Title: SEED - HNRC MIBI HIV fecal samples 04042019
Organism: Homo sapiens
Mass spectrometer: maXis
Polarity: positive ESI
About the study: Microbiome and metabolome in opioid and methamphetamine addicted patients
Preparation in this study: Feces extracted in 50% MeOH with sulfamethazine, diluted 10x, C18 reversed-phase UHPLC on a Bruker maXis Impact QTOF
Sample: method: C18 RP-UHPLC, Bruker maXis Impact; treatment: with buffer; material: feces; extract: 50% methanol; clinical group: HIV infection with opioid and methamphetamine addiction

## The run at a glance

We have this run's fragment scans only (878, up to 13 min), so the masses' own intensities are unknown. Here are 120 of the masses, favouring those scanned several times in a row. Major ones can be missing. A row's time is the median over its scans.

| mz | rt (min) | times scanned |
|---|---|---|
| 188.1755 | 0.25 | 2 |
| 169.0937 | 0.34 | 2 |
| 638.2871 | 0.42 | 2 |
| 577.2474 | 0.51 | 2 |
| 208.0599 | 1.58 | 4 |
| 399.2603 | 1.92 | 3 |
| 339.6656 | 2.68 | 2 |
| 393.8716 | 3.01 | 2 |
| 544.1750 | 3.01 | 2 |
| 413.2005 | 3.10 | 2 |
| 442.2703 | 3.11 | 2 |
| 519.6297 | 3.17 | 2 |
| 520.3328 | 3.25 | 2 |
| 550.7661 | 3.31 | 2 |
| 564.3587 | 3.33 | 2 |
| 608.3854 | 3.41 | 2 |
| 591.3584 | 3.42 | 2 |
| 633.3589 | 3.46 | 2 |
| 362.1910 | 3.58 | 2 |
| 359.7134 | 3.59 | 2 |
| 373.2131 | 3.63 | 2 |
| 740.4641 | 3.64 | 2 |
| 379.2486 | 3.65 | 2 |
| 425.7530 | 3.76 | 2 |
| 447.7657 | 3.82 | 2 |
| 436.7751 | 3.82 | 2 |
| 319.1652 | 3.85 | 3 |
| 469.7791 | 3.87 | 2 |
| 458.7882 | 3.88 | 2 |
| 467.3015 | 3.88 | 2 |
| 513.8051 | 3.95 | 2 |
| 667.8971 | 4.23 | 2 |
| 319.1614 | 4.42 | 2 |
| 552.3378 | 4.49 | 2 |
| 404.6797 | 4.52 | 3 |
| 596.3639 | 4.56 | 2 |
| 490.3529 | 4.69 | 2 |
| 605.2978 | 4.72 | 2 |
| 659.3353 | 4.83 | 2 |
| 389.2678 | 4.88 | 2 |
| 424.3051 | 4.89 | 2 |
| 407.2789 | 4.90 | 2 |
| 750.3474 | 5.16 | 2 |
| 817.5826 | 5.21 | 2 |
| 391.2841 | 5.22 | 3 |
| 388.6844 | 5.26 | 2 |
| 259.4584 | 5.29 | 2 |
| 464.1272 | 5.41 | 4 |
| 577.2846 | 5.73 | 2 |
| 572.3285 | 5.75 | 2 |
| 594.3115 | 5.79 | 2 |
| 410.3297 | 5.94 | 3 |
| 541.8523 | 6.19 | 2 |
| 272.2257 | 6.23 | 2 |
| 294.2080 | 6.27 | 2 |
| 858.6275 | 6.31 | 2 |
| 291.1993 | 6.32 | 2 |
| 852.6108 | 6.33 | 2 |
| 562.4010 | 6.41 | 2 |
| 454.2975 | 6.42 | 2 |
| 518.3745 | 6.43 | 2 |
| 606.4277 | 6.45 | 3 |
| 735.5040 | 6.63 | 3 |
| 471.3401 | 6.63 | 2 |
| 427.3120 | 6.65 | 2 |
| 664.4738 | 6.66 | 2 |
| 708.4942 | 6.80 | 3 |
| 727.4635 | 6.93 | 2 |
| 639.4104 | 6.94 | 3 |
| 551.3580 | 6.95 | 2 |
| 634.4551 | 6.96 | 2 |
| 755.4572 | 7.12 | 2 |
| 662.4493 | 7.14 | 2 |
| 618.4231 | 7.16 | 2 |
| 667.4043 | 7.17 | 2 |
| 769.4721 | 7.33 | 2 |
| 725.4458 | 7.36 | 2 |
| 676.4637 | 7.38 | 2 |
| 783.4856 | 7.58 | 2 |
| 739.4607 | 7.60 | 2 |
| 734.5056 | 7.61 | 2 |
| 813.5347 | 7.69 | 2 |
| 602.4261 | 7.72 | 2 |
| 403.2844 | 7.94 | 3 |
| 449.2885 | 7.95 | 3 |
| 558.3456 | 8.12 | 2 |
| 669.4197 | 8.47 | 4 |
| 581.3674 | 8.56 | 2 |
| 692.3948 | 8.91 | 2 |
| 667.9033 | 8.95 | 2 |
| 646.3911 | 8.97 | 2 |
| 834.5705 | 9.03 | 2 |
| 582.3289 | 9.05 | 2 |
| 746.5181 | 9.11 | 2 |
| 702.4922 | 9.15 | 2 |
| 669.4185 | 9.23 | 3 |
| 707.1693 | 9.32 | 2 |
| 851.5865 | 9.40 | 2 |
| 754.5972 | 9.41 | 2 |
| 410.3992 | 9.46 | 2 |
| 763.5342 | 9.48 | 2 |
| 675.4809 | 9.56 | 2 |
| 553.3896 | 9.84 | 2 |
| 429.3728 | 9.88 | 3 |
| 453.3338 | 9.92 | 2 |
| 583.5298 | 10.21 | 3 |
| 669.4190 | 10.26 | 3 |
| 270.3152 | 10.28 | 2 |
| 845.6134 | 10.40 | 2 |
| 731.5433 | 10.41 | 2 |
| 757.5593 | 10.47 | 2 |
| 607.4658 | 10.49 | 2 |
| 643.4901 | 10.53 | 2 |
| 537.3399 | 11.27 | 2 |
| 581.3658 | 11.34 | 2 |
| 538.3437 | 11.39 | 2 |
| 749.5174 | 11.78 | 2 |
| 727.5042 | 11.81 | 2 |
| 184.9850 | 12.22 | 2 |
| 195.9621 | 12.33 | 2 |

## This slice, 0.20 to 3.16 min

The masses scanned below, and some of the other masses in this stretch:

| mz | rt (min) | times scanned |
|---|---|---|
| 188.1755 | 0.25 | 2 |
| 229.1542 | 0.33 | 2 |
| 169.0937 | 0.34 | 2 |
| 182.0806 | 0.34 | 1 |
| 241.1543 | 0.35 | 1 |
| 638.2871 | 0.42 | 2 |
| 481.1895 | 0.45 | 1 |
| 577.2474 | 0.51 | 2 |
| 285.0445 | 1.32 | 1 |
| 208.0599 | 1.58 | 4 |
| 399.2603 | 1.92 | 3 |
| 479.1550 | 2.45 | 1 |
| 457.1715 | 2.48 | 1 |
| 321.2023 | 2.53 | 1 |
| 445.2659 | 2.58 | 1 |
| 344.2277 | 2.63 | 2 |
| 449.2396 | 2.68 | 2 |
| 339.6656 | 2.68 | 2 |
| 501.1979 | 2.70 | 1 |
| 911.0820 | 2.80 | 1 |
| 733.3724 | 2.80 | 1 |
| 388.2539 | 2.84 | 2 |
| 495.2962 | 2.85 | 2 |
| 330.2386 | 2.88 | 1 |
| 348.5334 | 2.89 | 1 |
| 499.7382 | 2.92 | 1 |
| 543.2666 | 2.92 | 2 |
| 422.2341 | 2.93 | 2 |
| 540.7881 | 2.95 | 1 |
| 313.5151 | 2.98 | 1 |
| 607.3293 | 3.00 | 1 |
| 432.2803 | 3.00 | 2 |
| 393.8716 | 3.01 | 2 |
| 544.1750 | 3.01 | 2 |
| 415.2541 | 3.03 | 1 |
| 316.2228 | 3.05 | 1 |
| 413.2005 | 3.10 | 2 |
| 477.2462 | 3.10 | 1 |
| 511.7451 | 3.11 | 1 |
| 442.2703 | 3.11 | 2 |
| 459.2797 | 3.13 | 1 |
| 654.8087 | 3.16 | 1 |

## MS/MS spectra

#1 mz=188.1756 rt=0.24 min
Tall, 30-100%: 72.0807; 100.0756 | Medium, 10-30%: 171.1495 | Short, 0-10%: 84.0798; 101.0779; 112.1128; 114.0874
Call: [M+H]+, C9H21N3O, CC(=O)NCCCNCCCCN, N1-Acetylspermidine [level 2]. (Organic acids and derivatives > Carboximidic acids and derivatives).
Assigned peaks: 72.0807 C4H10N+ from *CCCCN; 84.0798 C5H10N+; 100.0756 C5H10NO+ from *CCCNC(C)=O; 112.1128 C7H14N+ loss of C2H8N2O; 171.1495 C9H19N2O+ loss of NH3

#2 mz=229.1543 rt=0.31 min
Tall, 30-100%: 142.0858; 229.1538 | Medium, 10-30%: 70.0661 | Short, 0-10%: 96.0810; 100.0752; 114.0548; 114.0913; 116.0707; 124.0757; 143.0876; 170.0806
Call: Tentatively Tmap, CC(C(=O)N1CCCC1C(=O)[O-])[N+](C)(C)C (C11H21N2O3, [M]+).
Ranked candidates: Tmap, CC(C(=O)N1CCCC1C(=O)[O-])[N+](C)(C)C as [M]+: 68%; C[N+](C)(C)CCC(=O)N1CCCC1C(=O)O as [M]+ (in silico): 3%; something else: 29%
Assigned peaks: 70.0661 C4H8N+; 96.0810 C6H10N+; 100.0752 C5H10NO+; 114.0548 C5H8NO2+; 114.0913 C6H12NO+; 124.0757 C7H10NO+; 142.0858 C7H12NO2+ loss of C4H9NO; 170.0806 C8H12NO3+ loss of C3H9N; 229.1538 C11H21N2O3+ (precursor)

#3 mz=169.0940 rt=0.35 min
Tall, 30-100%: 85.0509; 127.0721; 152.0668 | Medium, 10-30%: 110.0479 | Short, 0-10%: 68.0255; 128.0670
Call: Tentatively 2-(4,6-diamino-1,3,5-triazin-2-yl)guanidine, NC(N)=Nc1nc(N)nc(N)n1 (C4H8N8, [M+H]+).
Ranked candidates for C4H8N8 [M+H]+: 2-(4,6-diamino-1,3,5-triazin-2-yl)guanidine, NC(N)=Nc1nc(N)nc(N)n1: 67%; something else: 33%

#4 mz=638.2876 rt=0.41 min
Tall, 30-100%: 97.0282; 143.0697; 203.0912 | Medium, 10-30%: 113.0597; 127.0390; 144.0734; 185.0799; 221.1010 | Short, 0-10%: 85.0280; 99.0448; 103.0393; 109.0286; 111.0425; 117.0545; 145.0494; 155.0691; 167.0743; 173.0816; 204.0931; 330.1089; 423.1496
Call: Likely formula C24H44O18 ([M+NH4]+, ion C24H48NO18+). Class: Organooxygen compounds.
Assigned peaks: 85.0280 C4H5O2+; 97.0282 C5H5O2+; 113.0597 C6H9O2+; 117.0545 C5H9O3+; 127.0390 C6H7O3+; 143.0697 C7H11O3+; 145.0494 C6H9O4+; 173.0816 C8H13O4+; 185.0799 C9H13O4+; 203.0912 C9H15O5+; 221.1010 C9H17O6+

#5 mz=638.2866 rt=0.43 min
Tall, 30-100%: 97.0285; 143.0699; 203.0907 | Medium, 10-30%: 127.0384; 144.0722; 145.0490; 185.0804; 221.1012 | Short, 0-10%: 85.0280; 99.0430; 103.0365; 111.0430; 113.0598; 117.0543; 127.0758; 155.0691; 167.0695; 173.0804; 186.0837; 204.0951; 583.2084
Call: Likely formula C24H44O18 ([M+NH4]+, ion C24H48NO18+). Class: Organooxygen compounds.
Assigned peaks: 85.0280 C4H5O2+; 97.0285 C5H5O2+; 113.0598 C6H9O2+; 117.0543 C5H9O3+; 127.0384 C6H7O3+; 127.0758 C7H11O2+; 143.0699 C7H11O3+; 145.0490 C6H9O4+; 155.0691 C8H11O3+; 167.0695 C9H11O3+; 173.0804 C8H13O4+; 185.0804 C9H13O4+; 203.0907 C9H15O5+; 221.1012 C9H17O6+

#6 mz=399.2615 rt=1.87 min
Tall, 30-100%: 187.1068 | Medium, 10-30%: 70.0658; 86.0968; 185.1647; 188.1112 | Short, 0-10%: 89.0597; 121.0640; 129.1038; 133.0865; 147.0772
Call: Likely formula C19H34N4O5 ([M+H]+, ion C19H35N4O5+). Class: Polypeptides.
Ranked candidates for C19H34N4O5 [M+H]+: CCC(C)C(NC(=O)C(N)C(C)C)C(=O)N1CCCC1C(=O)NC(C)C(=O)O (in silico): 7%; CC(C)CC(N)C(=O)NC(C(=O)N1CCCC1C(=O)NC(C)C(=O)O)C(C)C (in silico): 5%; CCC(C)C(N)C(=O)NC(C(=O)N1CCCC1C(=O)NC(C)C(=O)O)C(C)C (in silico): 3%; CC(C)CC(NC(=O)C(N)C(C)C)C(=O)N1CCCC1C(=O)NC(C)C(=O)O (in silico): 3%; something else: 82%
Assigned peaks: 70.0658 C4H8N+; 86.0968 C5H12N+; 185.1647 C10H21N2O+; 187.1068 C8H15N2O3+

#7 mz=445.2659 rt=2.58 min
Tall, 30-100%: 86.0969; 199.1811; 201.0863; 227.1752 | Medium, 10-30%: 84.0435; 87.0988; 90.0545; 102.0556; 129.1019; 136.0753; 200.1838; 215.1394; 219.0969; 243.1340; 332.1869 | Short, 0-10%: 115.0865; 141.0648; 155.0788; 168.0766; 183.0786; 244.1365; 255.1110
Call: Likely formula C20H36N4O7 ([M+H]+, ion C20H37N4O7+).
Assigned peaks: 84.0435 C4H6NO+; 86.0969 C5H12N+; 90.0545 C3H8NO2+; 102.0556 C4H8NO2+; 115.0865 C5H11N2O+; 129.1019 C6H13N2O+; 136.0753 C8H10NO+; 141.0648 C6H9N2O2+; 168.0766 C7H10N3O2+; 199.1811 C11H23N2O+; 201.0863 C8H13N2O4+; 215.1394 C10H19N2O3+; 219.0969 C8H15N2O5+; 227.1752 C12H23N2O2+; 243.1340 C11H19N2O4+; 332.1869 C19H26NO4+

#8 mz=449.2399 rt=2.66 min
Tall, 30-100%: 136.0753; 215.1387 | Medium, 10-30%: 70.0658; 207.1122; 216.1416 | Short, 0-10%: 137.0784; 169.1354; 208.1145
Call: Likely formula C22H32N4O6 ([M+H]+, ion C22H33N4O6+). Class: Polypeptides.
Ranked candidates for C22H32N4O6 [M+H]+: CC(N)C(=O)NC(Cc1ccc(O)cc1)C(=O)N1CCCC1C(=O)NC(C(=O)O)C(C)C (in silico): 9%; CC(NC(=O)C(N)Cc1ccc(O)cc1)C(=O)N1CCCC1C(=O)NC(C(=O)O)C(C)C (in silico): 5%; something else: 86%
Assigned peaks: 70.0658 C4H8N+; 136.0753 C8H10NO+; 207.1122 C11H15N2O2+; 215.1387 C10H19N2O3+

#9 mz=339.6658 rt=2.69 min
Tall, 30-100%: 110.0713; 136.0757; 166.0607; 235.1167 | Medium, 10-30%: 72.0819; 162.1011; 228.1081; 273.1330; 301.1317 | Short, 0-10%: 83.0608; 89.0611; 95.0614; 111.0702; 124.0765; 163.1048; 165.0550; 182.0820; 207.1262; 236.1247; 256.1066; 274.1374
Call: Small ions: 124.0765 C7H10NO+, 95.0614 C5H7N2+, 83.0608 C4H7N2+, 72.0819 C4H10N+.

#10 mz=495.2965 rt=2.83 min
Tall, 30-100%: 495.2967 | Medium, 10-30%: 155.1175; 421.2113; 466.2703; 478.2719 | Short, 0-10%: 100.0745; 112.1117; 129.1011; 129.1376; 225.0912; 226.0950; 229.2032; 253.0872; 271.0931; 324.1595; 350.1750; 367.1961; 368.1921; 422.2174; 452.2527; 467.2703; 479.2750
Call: Likely formula C28H38N4O4 ([M+H]+, ion C28H39N4O4+). Class: Macrolactams.
Ranked candidates for C28H38N4O4 [M+H]+: O=C1CC2NCCCNCCCCN(CCCN1)C(=O)CCc1ccc(O)c(c1)Oc1ccc2cc1 (in silico): 17%; something else: 83%
Assigned peaks: 112.1117 C7H14N+; 129.1011 C6H13N2O+; 129.1376 C7H17N2+; 155.1175 C8H15N2O+; 225.0912 C15H13O2+; 253.0872 C16H13O3+; 271.0931 C14H13N3O3+•; 324.1595 C20H22NO3+; 350.1750 C22H24NO3+; 421.2113 C25H29N2O4+ loss of C3H10N2; 452.2527 C26H34N3O4+ loss of C2H5N; 466.2703 C27H36N3O4+ loss of CH3N; 478.2719 C28H36N3O4+ loss of NH3; 495.2967 C28H39N4O4+ (precursor)

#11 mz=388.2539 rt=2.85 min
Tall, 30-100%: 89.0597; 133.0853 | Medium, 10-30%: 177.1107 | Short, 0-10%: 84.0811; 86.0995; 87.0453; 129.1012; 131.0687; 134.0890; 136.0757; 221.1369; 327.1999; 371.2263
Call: Likely Octaethylene glycol, OCCOCCOCCOCCOCCOCCOCCOCCO (C16H34O9, [M+NH4]+). Class: Organooxygen compounds.
Ranked candidates for C16H34O9 [M+NH4]+: Octaethylene glycol, OCCOCCOCCOCCOCCOCCOCCOCCO: 88%; something else: 12%
Assigned peaks: 89.0597 C4H9O2+ from *CCOCCO; 133.0853 C6H13O3+ from *CCOCCOCCO; 177.1107 C8H17O4+ from *CCOCCOCCOCCO; 371.2263 C16H35O9+ loss of NH3

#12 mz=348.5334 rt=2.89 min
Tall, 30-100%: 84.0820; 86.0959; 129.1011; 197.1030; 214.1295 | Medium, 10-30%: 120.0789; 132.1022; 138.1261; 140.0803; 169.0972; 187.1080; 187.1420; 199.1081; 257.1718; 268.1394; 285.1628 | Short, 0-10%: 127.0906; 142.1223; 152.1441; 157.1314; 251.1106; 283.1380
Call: Small ions: 86.0959 C5H12N+. Possible markers: 86.0959 (leucine or isoleucine immonium).

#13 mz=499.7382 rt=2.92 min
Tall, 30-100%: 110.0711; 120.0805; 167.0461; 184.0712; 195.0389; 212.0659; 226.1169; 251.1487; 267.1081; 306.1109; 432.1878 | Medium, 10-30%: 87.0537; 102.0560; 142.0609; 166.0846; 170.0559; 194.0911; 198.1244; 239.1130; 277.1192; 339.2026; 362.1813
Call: Small ions: 120.0805 C8H10N+, 102.0560 C4H8NO2+. Possible markers: 120.0805 (phenylalanine immonium).

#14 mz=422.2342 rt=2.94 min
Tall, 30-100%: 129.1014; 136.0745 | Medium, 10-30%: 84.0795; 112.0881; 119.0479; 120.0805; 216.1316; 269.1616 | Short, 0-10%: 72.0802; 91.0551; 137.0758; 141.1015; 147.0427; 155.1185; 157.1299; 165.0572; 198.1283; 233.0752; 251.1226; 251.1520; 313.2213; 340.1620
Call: Small ions: 155.1185 C8H15N2O+, 120.0805 C8H10N+, 91.0551 C7H7+, 84.0795 C5H10N+, 72.0802 C4H10N+.

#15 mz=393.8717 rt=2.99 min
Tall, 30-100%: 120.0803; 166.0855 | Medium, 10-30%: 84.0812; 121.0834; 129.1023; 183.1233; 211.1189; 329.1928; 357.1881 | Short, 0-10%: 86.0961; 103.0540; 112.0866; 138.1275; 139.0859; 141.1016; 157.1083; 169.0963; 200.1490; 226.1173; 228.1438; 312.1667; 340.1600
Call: Small ions: 138.1275 C9H16N+, 120.0803 C8H10N+, 103.0540 C8H7+, 86.0961 C5H12N+, 84.0812 C5H10N+. Possible markers: 120.0803 (phenylalanine immonium).

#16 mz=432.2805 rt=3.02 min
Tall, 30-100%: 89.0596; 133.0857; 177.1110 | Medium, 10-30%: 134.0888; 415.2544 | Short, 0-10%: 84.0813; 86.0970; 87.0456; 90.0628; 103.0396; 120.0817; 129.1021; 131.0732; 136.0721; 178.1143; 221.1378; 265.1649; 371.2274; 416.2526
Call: Likely Nonaethylene glycol, OCCOCCOCCOCCOCCOCCOCCOCCOCCO (C18H38O10, [M+NH4]+). Class: Organooxygen compounds.
Ranked candidates for C18H38O10 [M+NH4]+: Nonaethylene glycol, OCCOCCOCCOCCOCCOCCOCCOCCOCCO: 86%; something else: 14%
Assigned peaks: 89.0596 C4H9O2+ from *CCOCCO; 133.0857 C6H13O3+ from *CCOCCOCCO; 177.1110 C8H17O4+ from *CCOCCOCCOCCO; 221.1378 C10H21O5+ from *CCOCCOCCOCCOCCO; 371.2274 C16H35O9+ from *OCCOCCOCCOCCOCCOCCOCCOCCO; 415.2544 C18H39O10+ loss of NH3

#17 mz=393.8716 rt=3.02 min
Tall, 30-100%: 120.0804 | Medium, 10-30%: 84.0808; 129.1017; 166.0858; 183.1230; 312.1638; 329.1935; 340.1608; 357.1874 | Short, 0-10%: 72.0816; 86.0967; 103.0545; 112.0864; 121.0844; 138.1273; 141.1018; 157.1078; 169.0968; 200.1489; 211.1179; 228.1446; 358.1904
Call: Small ions: 138.1273 C9H16N+, 120.0804 C8H10N+, 103.0545 C8H7+, 86.0967 C5H12N+, 84.0808 C5H10N+, 72.0816 C4H10N+. Possible markers: 120.0804 (phenylalanine immonium), 84.0808 (lysine or pipecolate immonium).

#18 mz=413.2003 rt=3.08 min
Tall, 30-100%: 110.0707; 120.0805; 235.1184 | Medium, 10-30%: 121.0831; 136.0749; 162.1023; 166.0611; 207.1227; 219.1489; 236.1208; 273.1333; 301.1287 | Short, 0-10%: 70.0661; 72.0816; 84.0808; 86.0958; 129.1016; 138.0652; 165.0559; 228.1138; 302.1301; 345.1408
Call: Ranked ion formulas (unconfirmed): C22H29N4O2S+ 0.15. Small ions: 120.0805 C8H10N+, 86.0958 C5H12N+, 72.0816 C4H10N+. Possible markers: 120.0805 (phenylalanine immonium).

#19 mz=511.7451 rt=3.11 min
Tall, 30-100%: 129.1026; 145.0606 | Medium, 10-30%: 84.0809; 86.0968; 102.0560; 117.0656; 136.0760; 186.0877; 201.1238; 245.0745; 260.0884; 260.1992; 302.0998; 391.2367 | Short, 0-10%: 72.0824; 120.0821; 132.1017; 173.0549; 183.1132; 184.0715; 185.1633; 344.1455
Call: Small ions: 173.0549 C6H9N2O4+, 129.1026 C6H13N2O+, 102.0560 C4H8NO2+, 86.0968 C5H12N+, 84.0809 C5H10N+. Possible markers: 84.0809 (lysine or pipecolate immonium).

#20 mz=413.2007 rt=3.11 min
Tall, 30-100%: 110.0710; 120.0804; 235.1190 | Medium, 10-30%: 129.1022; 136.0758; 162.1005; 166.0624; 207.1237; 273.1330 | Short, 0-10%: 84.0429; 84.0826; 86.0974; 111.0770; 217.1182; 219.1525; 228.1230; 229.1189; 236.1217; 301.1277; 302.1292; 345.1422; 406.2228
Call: Small ions: 120.0804 C8H10N+, 86.0974 C5H12N+. Possible markers: 120.0804 (phenylalanine immonium).

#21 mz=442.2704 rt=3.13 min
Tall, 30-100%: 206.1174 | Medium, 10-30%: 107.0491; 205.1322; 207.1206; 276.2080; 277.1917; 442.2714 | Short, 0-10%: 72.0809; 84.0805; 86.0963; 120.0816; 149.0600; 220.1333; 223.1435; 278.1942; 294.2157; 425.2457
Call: Likely formula C25H35N3O4 ([M+H]+, ion C25H36N3O4+). Class: Phenols.
Ranked candidates for C25H35N3O4 [M+H]+: NCCCCN(CCCNC(=O)CCc1ccc(O)cc1)C(=O)CCc1ccc(O)cc1 (in silico): 11%; O=C(CCc1ccc(O)cc1)NCCCCNCCCNC(=O)CCc1ccc(O)cc1 (in silico): 5%; something else: 84%
Assigned peaks: 107.0491 C7H7O+; 205.1322 C12H17N2O+; 206.1174 C12H16NO2+; 220.1333 C13H18NO2+; 223.1435 C12H19N2O2+; 277.1917 C16H25N2O2+; 294.2157 C16H28N3O2+; 425.2457 C25H33N2O4+ loss of NH3; 442.2714 C25H36N3O4+ (precursor)

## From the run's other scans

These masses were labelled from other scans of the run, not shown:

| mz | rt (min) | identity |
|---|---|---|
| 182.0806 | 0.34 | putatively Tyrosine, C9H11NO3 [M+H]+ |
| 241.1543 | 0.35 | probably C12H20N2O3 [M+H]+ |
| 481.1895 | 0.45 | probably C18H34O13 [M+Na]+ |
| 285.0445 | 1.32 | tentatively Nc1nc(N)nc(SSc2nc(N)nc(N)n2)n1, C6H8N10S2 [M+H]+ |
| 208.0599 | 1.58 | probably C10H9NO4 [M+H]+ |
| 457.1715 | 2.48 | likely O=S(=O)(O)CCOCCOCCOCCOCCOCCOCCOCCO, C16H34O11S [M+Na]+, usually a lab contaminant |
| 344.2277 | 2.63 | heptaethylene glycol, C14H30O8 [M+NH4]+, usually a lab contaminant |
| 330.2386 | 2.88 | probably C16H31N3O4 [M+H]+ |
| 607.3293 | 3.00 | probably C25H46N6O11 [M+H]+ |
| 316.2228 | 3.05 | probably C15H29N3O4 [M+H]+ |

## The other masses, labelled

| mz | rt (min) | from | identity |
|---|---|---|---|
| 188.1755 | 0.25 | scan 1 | putatively N1-Acetylspermidine, C9H21N3O [M+H]+ |
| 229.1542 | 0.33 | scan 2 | tentatively Tmap, C11H21N2O3 [M]+ |
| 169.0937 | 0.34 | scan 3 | tentatively 2-(4,6-diamino-1,3,5-triazin-2-yl)guanidine, C4H8N8 [M+H]+ |
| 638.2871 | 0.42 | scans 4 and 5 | probably C24H44O18 [M+NH4]+ |
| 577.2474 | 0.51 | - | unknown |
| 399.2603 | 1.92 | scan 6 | probably C19H34N4O5 [M+H]+ |
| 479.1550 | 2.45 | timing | probably [M+2Na-H]+ of the molecule that gives 457.1715 (likely O=S(=O)(O)CCOCCOCCOCCOCCOCCOCCOCCO), usually a lab contaminant |
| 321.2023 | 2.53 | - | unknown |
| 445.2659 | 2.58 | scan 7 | probably C20H36N4O7 [M+H]+ |
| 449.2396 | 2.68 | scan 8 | probably C22H32N4O6 [M+H]+ |
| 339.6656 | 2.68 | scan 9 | unknown |
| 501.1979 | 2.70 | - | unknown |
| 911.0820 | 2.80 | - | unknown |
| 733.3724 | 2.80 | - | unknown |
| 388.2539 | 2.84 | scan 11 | likely Octaethylene glycol, C16H34O9 [M+NH4]+, usually a lab contaminant |
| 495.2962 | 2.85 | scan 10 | probably C28H38N4O4 [M+H]+ |
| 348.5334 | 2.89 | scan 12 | unknown |
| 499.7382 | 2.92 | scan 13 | unknown |
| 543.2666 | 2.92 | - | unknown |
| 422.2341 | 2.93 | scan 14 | unknown |
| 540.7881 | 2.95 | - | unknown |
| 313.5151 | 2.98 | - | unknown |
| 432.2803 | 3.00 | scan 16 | likely Nonaethylene glycol, C18H38O10 [M+NH4]+, usually a lab contaminant |
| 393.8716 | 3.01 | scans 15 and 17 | unknown |
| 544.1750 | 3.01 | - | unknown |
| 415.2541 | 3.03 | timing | probably [M+H]+ of the molecule that gives 432.2803 (likely Nonaethylene glycol), usually a lab contaminant |
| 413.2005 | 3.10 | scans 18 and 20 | unknown |
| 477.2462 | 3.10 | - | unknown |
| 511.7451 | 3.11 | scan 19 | unknown |
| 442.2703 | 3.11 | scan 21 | probably C25H35N3O4 [M+H]+ |
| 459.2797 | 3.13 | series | probably a PEG-type polymer or detergent, in a series with steps of C2H4O |
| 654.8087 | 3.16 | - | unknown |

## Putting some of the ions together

- At 2.48 min, 2 masses probably come from one molecule, likely O=S(=O)(O)CCOCCOCCOCCOCCOCCOCCOCCO (C16H34O11S), usually a lab contaminant: 457.1715 [M+Na]+ and 479.1550 [M+2Na-H]+.
- At 3.00 min, 2 masses probably come from one molecule, likely Nonaethylene glycol (C18H38O10), usually a lab contaminant: 432.2803 [M+NH4]+ and 415.2541 [M+H]+.